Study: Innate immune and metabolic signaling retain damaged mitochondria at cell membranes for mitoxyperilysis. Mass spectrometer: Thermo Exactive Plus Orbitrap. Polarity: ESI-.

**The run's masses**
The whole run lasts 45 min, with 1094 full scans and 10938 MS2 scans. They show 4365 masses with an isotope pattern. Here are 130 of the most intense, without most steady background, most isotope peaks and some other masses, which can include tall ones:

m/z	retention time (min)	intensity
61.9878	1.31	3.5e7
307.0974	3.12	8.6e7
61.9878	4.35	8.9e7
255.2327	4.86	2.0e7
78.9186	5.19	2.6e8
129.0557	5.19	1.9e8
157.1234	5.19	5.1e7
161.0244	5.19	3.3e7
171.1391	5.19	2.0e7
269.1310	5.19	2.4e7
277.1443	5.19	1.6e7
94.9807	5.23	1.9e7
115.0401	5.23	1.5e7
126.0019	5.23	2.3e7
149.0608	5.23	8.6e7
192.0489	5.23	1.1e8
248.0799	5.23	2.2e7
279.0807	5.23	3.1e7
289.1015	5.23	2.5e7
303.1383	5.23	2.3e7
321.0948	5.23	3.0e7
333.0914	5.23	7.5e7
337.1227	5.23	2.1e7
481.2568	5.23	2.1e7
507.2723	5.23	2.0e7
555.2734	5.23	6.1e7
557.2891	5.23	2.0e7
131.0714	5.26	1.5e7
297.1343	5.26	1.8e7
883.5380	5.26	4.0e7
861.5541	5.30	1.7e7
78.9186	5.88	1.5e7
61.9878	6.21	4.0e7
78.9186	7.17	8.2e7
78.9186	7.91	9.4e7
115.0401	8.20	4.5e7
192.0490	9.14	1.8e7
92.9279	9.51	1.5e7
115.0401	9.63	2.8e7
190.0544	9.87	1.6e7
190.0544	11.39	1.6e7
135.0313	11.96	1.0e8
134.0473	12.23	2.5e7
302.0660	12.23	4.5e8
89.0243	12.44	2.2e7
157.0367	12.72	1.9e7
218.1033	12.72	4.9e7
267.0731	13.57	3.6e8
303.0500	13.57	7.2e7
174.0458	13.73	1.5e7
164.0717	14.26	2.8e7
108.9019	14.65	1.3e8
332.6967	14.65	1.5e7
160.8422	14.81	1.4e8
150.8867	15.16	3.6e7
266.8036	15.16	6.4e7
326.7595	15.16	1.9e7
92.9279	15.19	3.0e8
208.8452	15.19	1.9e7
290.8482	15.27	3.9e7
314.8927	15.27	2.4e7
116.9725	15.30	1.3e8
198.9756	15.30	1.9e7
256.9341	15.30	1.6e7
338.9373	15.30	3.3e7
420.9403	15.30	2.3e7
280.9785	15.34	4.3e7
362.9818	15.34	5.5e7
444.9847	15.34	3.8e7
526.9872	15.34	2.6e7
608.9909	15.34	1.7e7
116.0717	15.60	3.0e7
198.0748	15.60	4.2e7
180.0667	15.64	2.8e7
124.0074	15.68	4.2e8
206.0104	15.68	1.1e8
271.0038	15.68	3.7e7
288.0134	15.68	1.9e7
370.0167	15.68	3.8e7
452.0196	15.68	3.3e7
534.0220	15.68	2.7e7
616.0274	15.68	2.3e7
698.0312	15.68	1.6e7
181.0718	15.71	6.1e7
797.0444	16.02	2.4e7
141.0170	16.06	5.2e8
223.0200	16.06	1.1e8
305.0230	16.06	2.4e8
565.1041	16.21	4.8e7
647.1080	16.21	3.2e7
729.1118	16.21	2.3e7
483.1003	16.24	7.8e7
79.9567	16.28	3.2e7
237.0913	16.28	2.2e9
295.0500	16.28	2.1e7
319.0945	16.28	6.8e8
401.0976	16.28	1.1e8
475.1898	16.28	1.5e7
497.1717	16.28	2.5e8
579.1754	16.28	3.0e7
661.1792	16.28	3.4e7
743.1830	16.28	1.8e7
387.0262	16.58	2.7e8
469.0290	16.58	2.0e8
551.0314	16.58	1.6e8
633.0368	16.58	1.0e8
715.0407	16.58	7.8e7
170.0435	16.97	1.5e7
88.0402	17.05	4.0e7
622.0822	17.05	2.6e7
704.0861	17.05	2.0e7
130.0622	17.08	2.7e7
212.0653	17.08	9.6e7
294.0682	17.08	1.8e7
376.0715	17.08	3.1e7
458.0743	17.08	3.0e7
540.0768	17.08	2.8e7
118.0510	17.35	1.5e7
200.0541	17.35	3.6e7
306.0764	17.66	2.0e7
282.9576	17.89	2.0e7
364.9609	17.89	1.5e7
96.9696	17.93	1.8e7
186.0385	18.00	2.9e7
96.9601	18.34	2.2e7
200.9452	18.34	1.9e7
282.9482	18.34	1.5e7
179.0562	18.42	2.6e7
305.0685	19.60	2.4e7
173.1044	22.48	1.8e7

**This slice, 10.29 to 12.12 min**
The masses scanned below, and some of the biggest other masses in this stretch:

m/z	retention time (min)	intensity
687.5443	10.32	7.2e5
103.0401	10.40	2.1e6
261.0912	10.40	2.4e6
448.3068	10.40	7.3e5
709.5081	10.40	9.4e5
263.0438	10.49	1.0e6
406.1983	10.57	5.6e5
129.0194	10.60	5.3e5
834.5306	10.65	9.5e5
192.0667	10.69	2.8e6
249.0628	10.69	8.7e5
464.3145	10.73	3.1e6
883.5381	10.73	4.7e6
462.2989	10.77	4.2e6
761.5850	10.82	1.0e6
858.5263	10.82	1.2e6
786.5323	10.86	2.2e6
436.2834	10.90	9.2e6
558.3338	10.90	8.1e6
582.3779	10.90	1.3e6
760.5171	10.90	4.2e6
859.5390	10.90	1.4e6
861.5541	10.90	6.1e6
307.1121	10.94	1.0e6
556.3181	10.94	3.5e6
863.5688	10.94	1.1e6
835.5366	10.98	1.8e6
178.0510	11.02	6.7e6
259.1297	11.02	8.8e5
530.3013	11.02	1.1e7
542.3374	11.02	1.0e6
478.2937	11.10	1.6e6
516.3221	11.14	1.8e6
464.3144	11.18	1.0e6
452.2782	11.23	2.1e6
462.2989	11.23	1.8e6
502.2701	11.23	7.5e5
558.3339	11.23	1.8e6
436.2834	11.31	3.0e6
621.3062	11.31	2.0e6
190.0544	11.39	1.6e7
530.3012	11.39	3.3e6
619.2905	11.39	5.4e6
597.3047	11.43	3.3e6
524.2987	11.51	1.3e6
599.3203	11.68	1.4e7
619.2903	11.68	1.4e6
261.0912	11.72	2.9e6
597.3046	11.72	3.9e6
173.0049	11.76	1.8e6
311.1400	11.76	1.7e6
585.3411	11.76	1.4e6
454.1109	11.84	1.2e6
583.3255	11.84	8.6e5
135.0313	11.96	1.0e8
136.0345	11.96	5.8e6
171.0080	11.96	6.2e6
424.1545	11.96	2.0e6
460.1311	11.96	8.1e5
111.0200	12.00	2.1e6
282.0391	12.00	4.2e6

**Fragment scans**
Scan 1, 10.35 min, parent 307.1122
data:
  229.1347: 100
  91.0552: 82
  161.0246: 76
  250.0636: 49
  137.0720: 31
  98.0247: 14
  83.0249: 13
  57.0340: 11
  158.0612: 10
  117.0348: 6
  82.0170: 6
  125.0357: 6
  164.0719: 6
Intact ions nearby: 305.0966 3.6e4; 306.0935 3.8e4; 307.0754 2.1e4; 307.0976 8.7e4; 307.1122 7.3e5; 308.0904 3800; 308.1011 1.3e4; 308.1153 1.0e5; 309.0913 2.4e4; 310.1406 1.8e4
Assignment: Tentatively benzylpenilloic acid, CC1(C)SC(CNC(=O)Cc2ccccc2)NC1C(=O)O (C15H20N2O3S, [M-H]-). Confidence 0.55. Likely class: Carboxylic acids and derivatives.
Fragment ions: 229.1347: C14H17N2O-; 164.0719: C9H10NO2-; 161.0246: C9H5O3-; 158.0612: C10H8NO-; 137.0720: C7H9N2O-; 125.0357: C5H5N2O2-; 117.0348: C8H5O-; 98.0247: C4H4NO2-; 91.0552: C7H7-; 83.0249: C3H3N2O-; 57.0340: C3H5O-
Possible structures for C15H20N2O3S [M-H]- (probability): 0.55 benzylpenilloic acid, CC1(C)SC(CNC(=O)Cc2ccccc2)NC1C(=O)O; 0.03 CC1(C)CNC(C(NC(=O)Cc2ccccc2)C(=O)O)S1; 0.42 none of these

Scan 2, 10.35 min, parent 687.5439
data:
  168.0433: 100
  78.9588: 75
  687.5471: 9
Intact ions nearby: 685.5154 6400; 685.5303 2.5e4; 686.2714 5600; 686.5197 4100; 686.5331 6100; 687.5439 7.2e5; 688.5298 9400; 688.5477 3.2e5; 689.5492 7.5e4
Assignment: C38H76N2O6P-; most likely C38H77N2O6P as [M-H]-. No structure assigned. Confidence 0.77.
Fragment ions: 687.5471: C38H76N2O6P- (precursor); 168.0433: C4H11NO4P-; 78.9588: O3P-
Possible structures for C38H77N2O6P [M-H]- (probability): 0.21 CCCCCCCCCCCCCC=CC(O)C(COP(=O)(O)OCCN(C)C)NC(=O)CCCCCCCCCCCCCCC; 0.79 none of these

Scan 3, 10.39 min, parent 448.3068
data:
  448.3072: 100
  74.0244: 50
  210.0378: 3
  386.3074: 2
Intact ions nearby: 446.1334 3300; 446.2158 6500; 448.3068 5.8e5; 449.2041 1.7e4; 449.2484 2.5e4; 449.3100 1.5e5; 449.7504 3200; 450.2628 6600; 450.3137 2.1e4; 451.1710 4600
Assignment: [M-H]- of C26H43NO5: Glycoursodeoxycholic acid, CC(CCC(=O)NCC(=O)O)C1CCC2C3C(O)CC4CC(O)CCC4(C)C3CCC12C, or an isomer much like it. Confidence 0.95. Likely class: Steroids and steroid derivatives.
Fragment ions: 448.3072: C26H42NO5- (precursor); 386.3074: C25H40NO2-; 74.0244: C2H4NO2-

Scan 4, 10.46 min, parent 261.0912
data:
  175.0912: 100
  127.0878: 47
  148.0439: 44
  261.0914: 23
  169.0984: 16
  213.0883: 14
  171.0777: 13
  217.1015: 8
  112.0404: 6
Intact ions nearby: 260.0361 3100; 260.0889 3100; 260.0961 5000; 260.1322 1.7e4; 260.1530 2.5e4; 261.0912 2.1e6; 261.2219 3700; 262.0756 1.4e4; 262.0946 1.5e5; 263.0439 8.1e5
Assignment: C10H17N2O4S-; most likely C10H18N2O4S as [M-H]-. No structure assigned. Confidence 0.99. Likely class: Carboxylic acids and derivatives.
Fragment ions: 261.0914: C10H17N2O4S- (precursor); 217.1015: C9H17N2O2S-; 213.0883: C9H13N2O4-; 175.0912: C7H15N2OS-; 171.0777: C7H11N2O3-; 169.0984: C8H13N2O2-; 148.0439: C5H10NO2S-; 127.0878: C6H11N2O-; 112.0404: C5H6NO2-
Possible structures for C10H18N2O4S [M-H]- (probability): 0.22 2-(2-acetamidopropanoylamino)-4-methylsulfanylbutanoic acid, CSCCC(NC(=O)C(C)NC(C)=O)C(=O)O (in silico); 0.78 none of these

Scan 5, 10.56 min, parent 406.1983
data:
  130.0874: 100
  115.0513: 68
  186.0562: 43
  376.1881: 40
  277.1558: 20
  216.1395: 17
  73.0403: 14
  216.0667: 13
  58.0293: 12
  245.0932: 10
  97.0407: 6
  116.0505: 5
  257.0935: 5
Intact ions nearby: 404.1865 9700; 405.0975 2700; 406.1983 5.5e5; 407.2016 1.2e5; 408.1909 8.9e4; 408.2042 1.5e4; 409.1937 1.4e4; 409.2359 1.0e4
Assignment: C20H28N3O6-; most likely C20H29N3O6 as [M-H]-. No structure assigned. Confidence 1.00. Likely class: Polypeptides.
Fragment ions: 376.1881: C19H26N3O5-; 277.1558: C15H21N2O3-; 257.0935: C14H13N2O3-; 245.0932: C13H13N2O3-; 216.1395: C14H18NO-; 216.0667: C12H10NO3-; 186.0562: C11H8NO2-; 130.0874: C6H12NO2-; 116.0505: C8H6N-; 115.0513: C4H7N2O2-; 97.0407: C4H5N2O-; 73.0403: C2H5N2O-; 58.0293: C2H4NO-
Possible structures for C20H29N3O6 [M-H]- (probability): 0.18 CC(=O)NC(CO)C(=O)NC(Cc1ccccc1)C(=O)NC(CC(C)C)C(=O)O (in silico); 0.82 none of these

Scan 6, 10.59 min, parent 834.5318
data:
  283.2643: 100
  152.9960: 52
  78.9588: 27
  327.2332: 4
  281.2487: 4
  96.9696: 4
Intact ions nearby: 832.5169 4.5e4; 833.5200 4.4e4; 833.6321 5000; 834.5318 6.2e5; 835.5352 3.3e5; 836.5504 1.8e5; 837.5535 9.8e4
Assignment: C46H77NO10P-; most likely C46H78NO10P as [M-H]-. No structure assigned. Confidence 0.98. Likely class: Glycerophospholipids.
Fragment ions: 327.2332: C22H31O2-; 283.2643: C18H35O2-; 281.2487: C18H33O2-; 152.9960: C3H6O5P-; 96.9696: H2O4P-; 78.9588: O3P-

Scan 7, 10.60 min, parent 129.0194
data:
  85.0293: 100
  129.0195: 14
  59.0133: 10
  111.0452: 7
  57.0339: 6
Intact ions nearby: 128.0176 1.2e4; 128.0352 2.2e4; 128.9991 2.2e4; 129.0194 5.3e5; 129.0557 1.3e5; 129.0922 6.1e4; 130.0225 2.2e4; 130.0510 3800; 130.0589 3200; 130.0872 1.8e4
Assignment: C5H5O4-; most likely C5H6O4 as [M-H]-. No structure assigned. Confidence 0.99.
Fragment ions: 129.0195: C5H5O4- (precursor); 85.0293: C4H5O2-; 59.0133: C2H3O2-; 57.0339: C3H5O-
Possible structures for C5H6O4 [M-H]- (probability): 0.25 Itaconic acid, C=C(CC(=O)O)C(=O)O; 0.04 3-hydroxy-4-oxopent-2-enoic acid, CC(=O)C(O)=CC(=O)O; 0.71 none of these

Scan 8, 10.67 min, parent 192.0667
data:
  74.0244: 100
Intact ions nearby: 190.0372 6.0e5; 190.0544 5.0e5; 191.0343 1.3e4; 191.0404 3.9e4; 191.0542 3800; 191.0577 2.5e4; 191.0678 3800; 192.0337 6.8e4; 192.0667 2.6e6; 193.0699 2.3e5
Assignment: Tentatively Phenylacetylglycine, O=C(O)CNC(=O)Cc1ccccc1 (C10H11NO3, [M-H]-). Confidence 0.68.
Fragment ions: 74.0244: C2H4NO2-
Possible structures for C10H11NO3 [M-H]- (probability): 0.68 Phenylacetylglycine, O=C(O)CNC(=O)Cc1ccccc1; 0.32 none of these

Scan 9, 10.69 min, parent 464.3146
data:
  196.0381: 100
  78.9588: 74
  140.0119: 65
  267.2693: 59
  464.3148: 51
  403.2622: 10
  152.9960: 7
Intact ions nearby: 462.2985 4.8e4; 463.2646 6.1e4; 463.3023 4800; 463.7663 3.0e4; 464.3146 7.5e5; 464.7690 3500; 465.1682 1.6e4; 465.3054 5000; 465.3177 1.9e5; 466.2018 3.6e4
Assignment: The ion is C23H47NO6P-. Confidence 1.00. Likely class: Glycerophospholipids.
Fragment ions: 464.3148: C23H47NO6P- (precursor); 403.2622: C21H40O5P-; 267.2693: C18H35O-; 196.0381: C5H11NO5P-; 152.9960: C3H6O5P-; 140.0119: C2H7NO4P-; 78.9588: O3P-

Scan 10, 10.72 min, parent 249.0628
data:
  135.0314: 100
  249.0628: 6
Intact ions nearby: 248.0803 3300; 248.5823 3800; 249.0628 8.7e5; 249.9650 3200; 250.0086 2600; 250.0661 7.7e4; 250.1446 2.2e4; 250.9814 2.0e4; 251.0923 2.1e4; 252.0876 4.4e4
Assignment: C10H9N4O4-; most likely C10H10N4O4 as [M-H]-. No structure assigned. Confidence 0.99.
Fragment ions: 249.0628: C10H9N4O4- (precursor); 135.0314: C5H3N4O-

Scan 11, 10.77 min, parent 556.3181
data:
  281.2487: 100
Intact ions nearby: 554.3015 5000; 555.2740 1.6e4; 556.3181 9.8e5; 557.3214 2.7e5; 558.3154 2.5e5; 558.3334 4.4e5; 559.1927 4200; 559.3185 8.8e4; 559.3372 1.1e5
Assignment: A weak lead: LPC 18:1, C26H52NO7P, [M+Cl]-. Confidence 0.53.
Fragment ions: 281.2487: C18H33O2-

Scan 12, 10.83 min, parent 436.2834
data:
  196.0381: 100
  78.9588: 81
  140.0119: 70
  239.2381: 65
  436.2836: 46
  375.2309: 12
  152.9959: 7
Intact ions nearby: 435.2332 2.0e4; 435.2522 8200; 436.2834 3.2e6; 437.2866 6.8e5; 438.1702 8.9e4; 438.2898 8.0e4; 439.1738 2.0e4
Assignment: The ion is C21H43NO6P-. Confidence 1.00. Likely class: Glycerophospholipids.
Fragment ions: 436.2836: C21H43NO6P- (precursor); 375.2309: C19H36O5P-; 239.2381: C16H31O-; 196.0381: C5H11NO5P-; 152.9959: C3H6O5P-; 140.0119: C2H7NO4P-; 78.9588: O3P-

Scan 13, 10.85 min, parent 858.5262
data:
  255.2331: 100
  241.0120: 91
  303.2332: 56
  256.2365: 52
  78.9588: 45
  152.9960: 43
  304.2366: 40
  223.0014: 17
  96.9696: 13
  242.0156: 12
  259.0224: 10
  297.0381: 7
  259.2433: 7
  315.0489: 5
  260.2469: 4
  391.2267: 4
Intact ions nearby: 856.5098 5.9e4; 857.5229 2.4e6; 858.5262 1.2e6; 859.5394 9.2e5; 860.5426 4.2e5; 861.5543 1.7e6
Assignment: [M+Na-2H]- of PS 40:5, C46H80NO10P. Another ion of the same compound would help confirm this. Confidence 0.93.
Fragment ions: 303.2332: C20H31O2-; 259.2433: C19H31-; 255.2331: C16H31O2-; 96.9696: H2O4P-; 78.9588: O3P-

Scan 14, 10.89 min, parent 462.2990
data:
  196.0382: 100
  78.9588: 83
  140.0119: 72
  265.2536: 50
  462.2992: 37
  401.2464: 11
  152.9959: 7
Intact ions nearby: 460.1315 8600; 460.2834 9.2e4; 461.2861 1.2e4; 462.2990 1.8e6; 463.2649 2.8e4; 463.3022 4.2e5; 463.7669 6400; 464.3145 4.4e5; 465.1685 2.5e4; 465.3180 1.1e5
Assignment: The ion is C23H45NO6P-. Confidence 1.00. Likely class: Glycerophospholipids.
Fragment ions: 462.2992: C23H45NO6P- (precursor); 401.2464: C21H38O5P-; 265.2536: C18H33O-; 196.0382: C5H11NO5P-; 152.9959: C3H6O5P-; 140.0119: C2H7NO4P-; 78.9588: O3P-

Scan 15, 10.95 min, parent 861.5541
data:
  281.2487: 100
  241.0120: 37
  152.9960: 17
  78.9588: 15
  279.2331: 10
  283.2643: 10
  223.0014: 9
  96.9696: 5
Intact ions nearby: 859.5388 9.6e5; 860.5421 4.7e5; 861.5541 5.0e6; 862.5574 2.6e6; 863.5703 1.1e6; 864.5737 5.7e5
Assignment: [M-H]- of PI 18:1_18:1, C45H83O13P (rule-based lipid annotation). Double-bond positions are not determined.
Fragment ions: 283.2643: C18H35O2-; 281.2487: C18H33O2-; 279.2331: C18H31O2-; 241.0120: C6H10O8P-; 223.0014: C6H8O7P-; 152.9960: C3H6O5P-; 96.9696: H2O4P-; 78.9588: O3P-

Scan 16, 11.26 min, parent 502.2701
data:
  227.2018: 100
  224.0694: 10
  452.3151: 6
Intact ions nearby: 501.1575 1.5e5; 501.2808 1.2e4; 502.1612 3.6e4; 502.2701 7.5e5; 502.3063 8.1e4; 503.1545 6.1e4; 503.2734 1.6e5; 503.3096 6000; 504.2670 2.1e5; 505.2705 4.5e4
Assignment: Probably LPC 14:0, C22H46NO7P, as [M+Cl]-. Confidence 0.78.
Fragment ions: 227.2018: C14H27O2-

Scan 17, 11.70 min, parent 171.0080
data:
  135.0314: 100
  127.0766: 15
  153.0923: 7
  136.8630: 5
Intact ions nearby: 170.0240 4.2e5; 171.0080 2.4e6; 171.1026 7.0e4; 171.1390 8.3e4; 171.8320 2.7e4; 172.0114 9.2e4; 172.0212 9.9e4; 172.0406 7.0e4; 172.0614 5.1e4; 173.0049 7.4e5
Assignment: The ion is C5H4ClN4O-. Confidence 0.99.
Fragment ions: 135.0314: C5H3N4O-
Possible structures for C5H4N4O [M+Cl]- (probability): 0.18 Hypoxanthine, Oc1ncnc2nc[nH]c12; 0.09 Allopurinol, Oc1ncnc2n[nH]cc12; 0.03 2-Hydroxypurine, O=c1ncc2[nH]cnc2[nH]1; 0.70 none of these

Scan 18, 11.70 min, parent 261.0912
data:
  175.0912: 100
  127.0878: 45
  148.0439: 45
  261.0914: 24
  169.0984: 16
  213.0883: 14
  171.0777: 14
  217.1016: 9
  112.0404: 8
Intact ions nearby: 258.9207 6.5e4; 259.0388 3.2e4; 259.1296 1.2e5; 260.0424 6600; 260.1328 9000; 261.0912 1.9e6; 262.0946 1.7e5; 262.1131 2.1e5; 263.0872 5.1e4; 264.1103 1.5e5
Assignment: C10H17N2O4S-; most likely C10H18N2O4S as [M-H]-. No structure assigned. Confidence 0.99. Likely class: Carboxylic acids and derivatives.
Fragment ions: 261.0914: C10H17N2O4S- (precursor); 217.1016: C9H17N2O2S-; 213.0883: C9H13N2O4-; 175.0912: C7H15N2OS-; 171.0777: C7H11N2O3-; 169.0984: C8H13N2O2-; 148.0439: C5H10NO2S-; 127.0878: C6H11N2O-; 112.0404: C5H6NO2-
Possible structures for C10H18N2O4S [M-H]- (probability): 0.22 2-(2-acetamidopropanoylamino)-4-methylsulfanylbutanoic acid, CSCCC(NC(=O)C(C)NC(C)=O)C(=O)O (in silico); 0.78 none of these

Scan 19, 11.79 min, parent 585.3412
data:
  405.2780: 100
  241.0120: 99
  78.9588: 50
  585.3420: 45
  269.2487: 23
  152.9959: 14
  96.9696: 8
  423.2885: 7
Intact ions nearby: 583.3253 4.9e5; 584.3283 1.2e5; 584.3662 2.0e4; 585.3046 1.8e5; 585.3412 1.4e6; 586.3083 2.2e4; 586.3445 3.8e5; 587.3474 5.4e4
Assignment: The ion is C27H54O11P-. Confidence 1.00. Likely class: Glycerophospholipids.
Fragment ions: 585.3420: C27H54O11P- (precursor); 423.2885: C21H44O6P-; 405.2780: C21H42O5P-; 269.2487: C17H33O2-; 241.0120: C6H10O8P-; 152.9959: C3H6O5P-; 96.9696: H2O4P-; 78.9588: O3P-

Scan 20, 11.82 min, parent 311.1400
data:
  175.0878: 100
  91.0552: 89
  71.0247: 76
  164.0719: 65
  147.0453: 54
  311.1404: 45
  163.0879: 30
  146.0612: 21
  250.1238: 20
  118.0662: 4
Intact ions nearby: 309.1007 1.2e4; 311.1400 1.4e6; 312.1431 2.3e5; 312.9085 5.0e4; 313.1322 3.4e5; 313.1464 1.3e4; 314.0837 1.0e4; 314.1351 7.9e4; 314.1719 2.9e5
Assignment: [M-H]- of C18H20N2O3: Phe-Phe, NC(Cc1ccccc1)C(=O)NC(Cc1ccccc1)C(=O)O, or an isomer much like it. Confidence 0.97. Likely class: Carboxylic acids and derivatives.
Fragment ions: 311.1404: C18H19N2O3- (precursor); 250.1238: C17H16NO-; 175.0878: C10H11N2O-; 164.0719: C9H10NO2-; 163.0879: C9H11N2O-; 147.0453: C9H7O2-; 146.0612: C9H8NO-; 118.0662: C8H8N-; 91.0552: C7H7-; 71.0247: C2H3N2O-

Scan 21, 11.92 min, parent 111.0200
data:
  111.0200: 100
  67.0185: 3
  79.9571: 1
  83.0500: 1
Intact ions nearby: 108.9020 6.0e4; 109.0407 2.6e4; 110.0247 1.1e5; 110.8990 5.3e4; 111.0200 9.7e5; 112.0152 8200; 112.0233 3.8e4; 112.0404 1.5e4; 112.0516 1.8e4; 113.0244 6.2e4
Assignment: C4H3N2O2-; most likely C4H4N2O2 as [M-H]-. No structure assigned.

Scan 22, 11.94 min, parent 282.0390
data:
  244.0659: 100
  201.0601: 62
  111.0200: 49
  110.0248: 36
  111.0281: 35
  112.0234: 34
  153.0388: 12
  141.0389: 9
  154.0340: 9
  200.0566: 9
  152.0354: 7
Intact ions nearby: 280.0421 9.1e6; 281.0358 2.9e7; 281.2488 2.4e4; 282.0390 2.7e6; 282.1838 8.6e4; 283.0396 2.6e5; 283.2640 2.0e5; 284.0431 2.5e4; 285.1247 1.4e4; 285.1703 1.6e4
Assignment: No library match. No confident formula. Low-mass fragments fit 111.0200 C4H3N2O2-, 110.0248 C5H4NO2-.

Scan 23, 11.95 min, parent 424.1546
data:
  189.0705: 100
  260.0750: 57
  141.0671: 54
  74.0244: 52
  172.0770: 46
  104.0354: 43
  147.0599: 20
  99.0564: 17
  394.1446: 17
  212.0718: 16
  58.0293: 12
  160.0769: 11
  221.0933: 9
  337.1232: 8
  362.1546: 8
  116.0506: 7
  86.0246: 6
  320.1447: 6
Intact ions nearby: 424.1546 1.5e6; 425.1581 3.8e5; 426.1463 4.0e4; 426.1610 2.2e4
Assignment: C19H26N3O6S-; most likely C19H27N3O6S as [M-H]-. No structure assigned. Confidence 0.99. Likely class: Polypeptides.
Fragment ions: 394.1446: C18H24N3O5S-; 362.1546: C18H24N3O3S-; 337.1232: C16H21N2O4S-; 320.1447: C16H22N3O2S-; 260.0750: C14H14NO2S-; 221.0933: C11H13N2O3-; 172.0770: C11H10NO-; 160.0769: C10H10NO-; 147.0599: C5H11N2OS-; 141.0671: C6H9N2O2-; 116.0506: C8H6N-; 104.0354: C3H6NO3-; 99.0564: C4H7N2O-; 86.0246: C3H4NO2-; 74.0244: C2H4NO2-; 58.0293: C2H4NO-
Possible structures for C19H27N3O6S [M-H]- (probability): 0.22 CSCCC(NC(C)=O)C(=O)NC(Cc1ccccc1)C(=O)NC(CO)C(=O)O (in silico); 0.78 none of these

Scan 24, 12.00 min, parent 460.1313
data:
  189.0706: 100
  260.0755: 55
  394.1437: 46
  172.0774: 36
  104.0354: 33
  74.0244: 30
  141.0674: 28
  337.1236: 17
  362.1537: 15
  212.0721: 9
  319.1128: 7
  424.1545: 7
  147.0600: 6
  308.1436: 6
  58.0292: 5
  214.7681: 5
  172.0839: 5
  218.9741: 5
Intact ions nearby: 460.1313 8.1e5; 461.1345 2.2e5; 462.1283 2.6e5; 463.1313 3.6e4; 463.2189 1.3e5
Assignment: Comes out with scan 23, and together they fit one molecule, C19H27N3O6S, as [M-H]- there and [M+Cl]- here. The ion is then C19H27ClN3O6S-.
Fragment ions: 424.1545: C19H26N3O6S-; 394.1437: C18H24N3O5S-; 362.1537: C18H24N3O3S-; 319.1128: C16H19N2O3S-; 308.1436: C15H22N3O2S-; 260.0755: C14H14NO2S-; 218.9741: C4H8ClO6S-; 172.0774: C11H10NO-; 147.0600: C5H11N2OS-; 141.0674: C6H9N2O2-; 104.0354: C3H6NO3-; 74.0244: C2H4NO2-; 58.0292: C2H4NO-

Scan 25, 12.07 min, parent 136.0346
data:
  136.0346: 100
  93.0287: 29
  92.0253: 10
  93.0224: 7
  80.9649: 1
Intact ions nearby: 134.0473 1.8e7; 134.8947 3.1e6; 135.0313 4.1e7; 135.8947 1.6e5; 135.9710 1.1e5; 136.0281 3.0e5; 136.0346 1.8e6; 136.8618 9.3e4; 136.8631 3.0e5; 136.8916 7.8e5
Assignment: The ion is C5H3N4O-. What was isolated is the M+1 isotope of that ion.

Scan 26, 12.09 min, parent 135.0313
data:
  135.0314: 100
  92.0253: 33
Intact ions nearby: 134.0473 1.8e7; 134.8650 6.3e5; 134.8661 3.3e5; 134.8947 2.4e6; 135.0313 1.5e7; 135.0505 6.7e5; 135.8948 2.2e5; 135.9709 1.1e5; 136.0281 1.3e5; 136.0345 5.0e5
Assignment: C5H3N4O-; most likely C5H4N4O as [M-H]-. No structure assigned. Confidence 0.93. Likely class: Imidazopyrimidines. A better scan would help confirm this.
Fragment ions: 135.0314: C5H3N4O- (precursor); 92.0253: C4H2N3-
Possible structures for C5H4N4O [M-H]- (probability): 0.23 Hypoxanthine, Oc1ncnc2nc[nH]c12; 0.14 Allopurinol, Oc1ncnc2n[nH]cc12; 0.04 2-Hydroxypurine, O=c1ncc2[nH]cnc2[nH]1; 0.59 none of these

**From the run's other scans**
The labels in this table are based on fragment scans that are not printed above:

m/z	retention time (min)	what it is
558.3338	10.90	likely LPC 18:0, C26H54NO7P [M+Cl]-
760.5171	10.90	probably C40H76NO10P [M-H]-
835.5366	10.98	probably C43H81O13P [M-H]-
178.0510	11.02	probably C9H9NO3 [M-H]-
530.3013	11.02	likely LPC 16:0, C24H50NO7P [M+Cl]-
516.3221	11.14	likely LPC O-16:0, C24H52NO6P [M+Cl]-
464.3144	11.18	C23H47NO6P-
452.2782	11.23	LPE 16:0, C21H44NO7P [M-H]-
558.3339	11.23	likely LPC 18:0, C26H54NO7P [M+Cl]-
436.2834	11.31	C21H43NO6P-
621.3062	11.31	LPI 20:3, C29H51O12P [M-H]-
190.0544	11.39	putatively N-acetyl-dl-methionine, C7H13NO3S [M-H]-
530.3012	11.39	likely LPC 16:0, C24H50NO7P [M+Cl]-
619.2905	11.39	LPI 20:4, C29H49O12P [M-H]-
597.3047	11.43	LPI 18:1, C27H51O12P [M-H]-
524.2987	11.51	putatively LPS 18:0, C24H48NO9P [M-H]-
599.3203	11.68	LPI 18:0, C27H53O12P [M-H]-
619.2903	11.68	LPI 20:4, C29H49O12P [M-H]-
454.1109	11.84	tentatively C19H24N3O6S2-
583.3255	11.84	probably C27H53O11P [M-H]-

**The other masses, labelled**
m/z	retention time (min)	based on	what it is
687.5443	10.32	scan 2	probably C38H77N2O6P [M-H]-
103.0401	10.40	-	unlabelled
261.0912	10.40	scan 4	probably C10H18N2O4S [M-H]-
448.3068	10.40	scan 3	Glycoursodeoxycholic acid or an isomer, C26H43NO5 [M-H]-
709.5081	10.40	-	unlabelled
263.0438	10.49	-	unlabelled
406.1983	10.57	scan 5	probably C20H29N3O6 [M-H]-
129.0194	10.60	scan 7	probably C5H6O4 [M-H]-
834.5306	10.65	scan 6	probably C46H78NO10P [M-H]-
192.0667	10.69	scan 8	tentatively Phenylacetylglycine, C10H11NO3 [M-H]-
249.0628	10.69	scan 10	probably C10H10N4O4 [M-H]-
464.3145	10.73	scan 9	C23H47NO6P-
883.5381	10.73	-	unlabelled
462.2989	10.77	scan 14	C23H45NO6P-
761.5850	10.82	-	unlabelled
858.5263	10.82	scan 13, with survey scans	probably an isotope peak of 857.5229, and not the ion that its scan alone suggests
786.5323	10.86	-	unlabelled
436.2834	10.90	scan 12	C21H43NO6P-
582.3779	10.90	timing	probably [M+CH3COO]- of the molecule that gives 558.3338 (likely LPC 18:0)
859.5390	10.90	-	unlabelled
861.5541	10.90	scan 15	PI 18:1_18:1, C45H83O13P [M-H]-
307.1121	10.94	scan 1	tentatively benzylpenilloic acid, C15H20N2O3S [M-H]-
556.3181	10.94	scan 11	tentatively LPC 18:1, C26H52NO7P [M+Cl]-
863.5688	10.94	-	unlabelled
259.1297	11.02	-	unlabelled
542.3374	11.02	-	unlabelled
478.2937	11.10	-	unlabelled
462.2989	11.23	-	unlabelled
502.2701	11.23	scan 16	likely LPC 14:0, C22H46NO7P [M+Cl]-
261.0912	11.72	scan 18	probably C10H18N2O4S [M-H]-
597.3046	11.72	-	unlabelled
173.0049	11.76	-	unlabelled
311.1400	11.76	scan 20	Phe-Phe or an isomer, C18H20N2O3 [M-H]-
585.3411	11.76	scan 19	C27H54O11P-
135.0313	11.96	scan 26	probably C5H4N4O [M-H]-
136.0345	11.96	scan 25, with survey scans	probably an isotope peak of 135.0313
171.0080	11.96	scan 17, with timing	probably [M+Cl]- of the molecule that gives 135.0313 (C5H4N4O)
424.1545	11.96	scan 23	probably C19H27N3O6S [M-H]-
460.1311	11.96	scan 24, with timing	probably [M+Cl]- of the molecule that gives 424.1545 (C19H27N3O6S)
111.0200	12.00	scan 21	probably C4H4N2O2 [M-H]-
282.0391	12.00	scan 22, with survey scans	probably an isotope peak of 279.0388

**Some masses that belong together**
- At 10.90 min, 2 masses probably come from one molecule, likely LPC 18:0 (C26H54NO7P): 558.3338 [M+Cl]- and 582.3779 [M+CH3COO]-.
- At 11.96 min, 2 masses probably come from one molecule, C5H4N4O: 135.0313 [M-H]- and 171.0080 [M+Cl]-.
- At 11.96 min, 2 masses probably come from one molecule, C19H27N3O6S: 424.1545 [M-H]- and 460.1311 [M+Cl]-.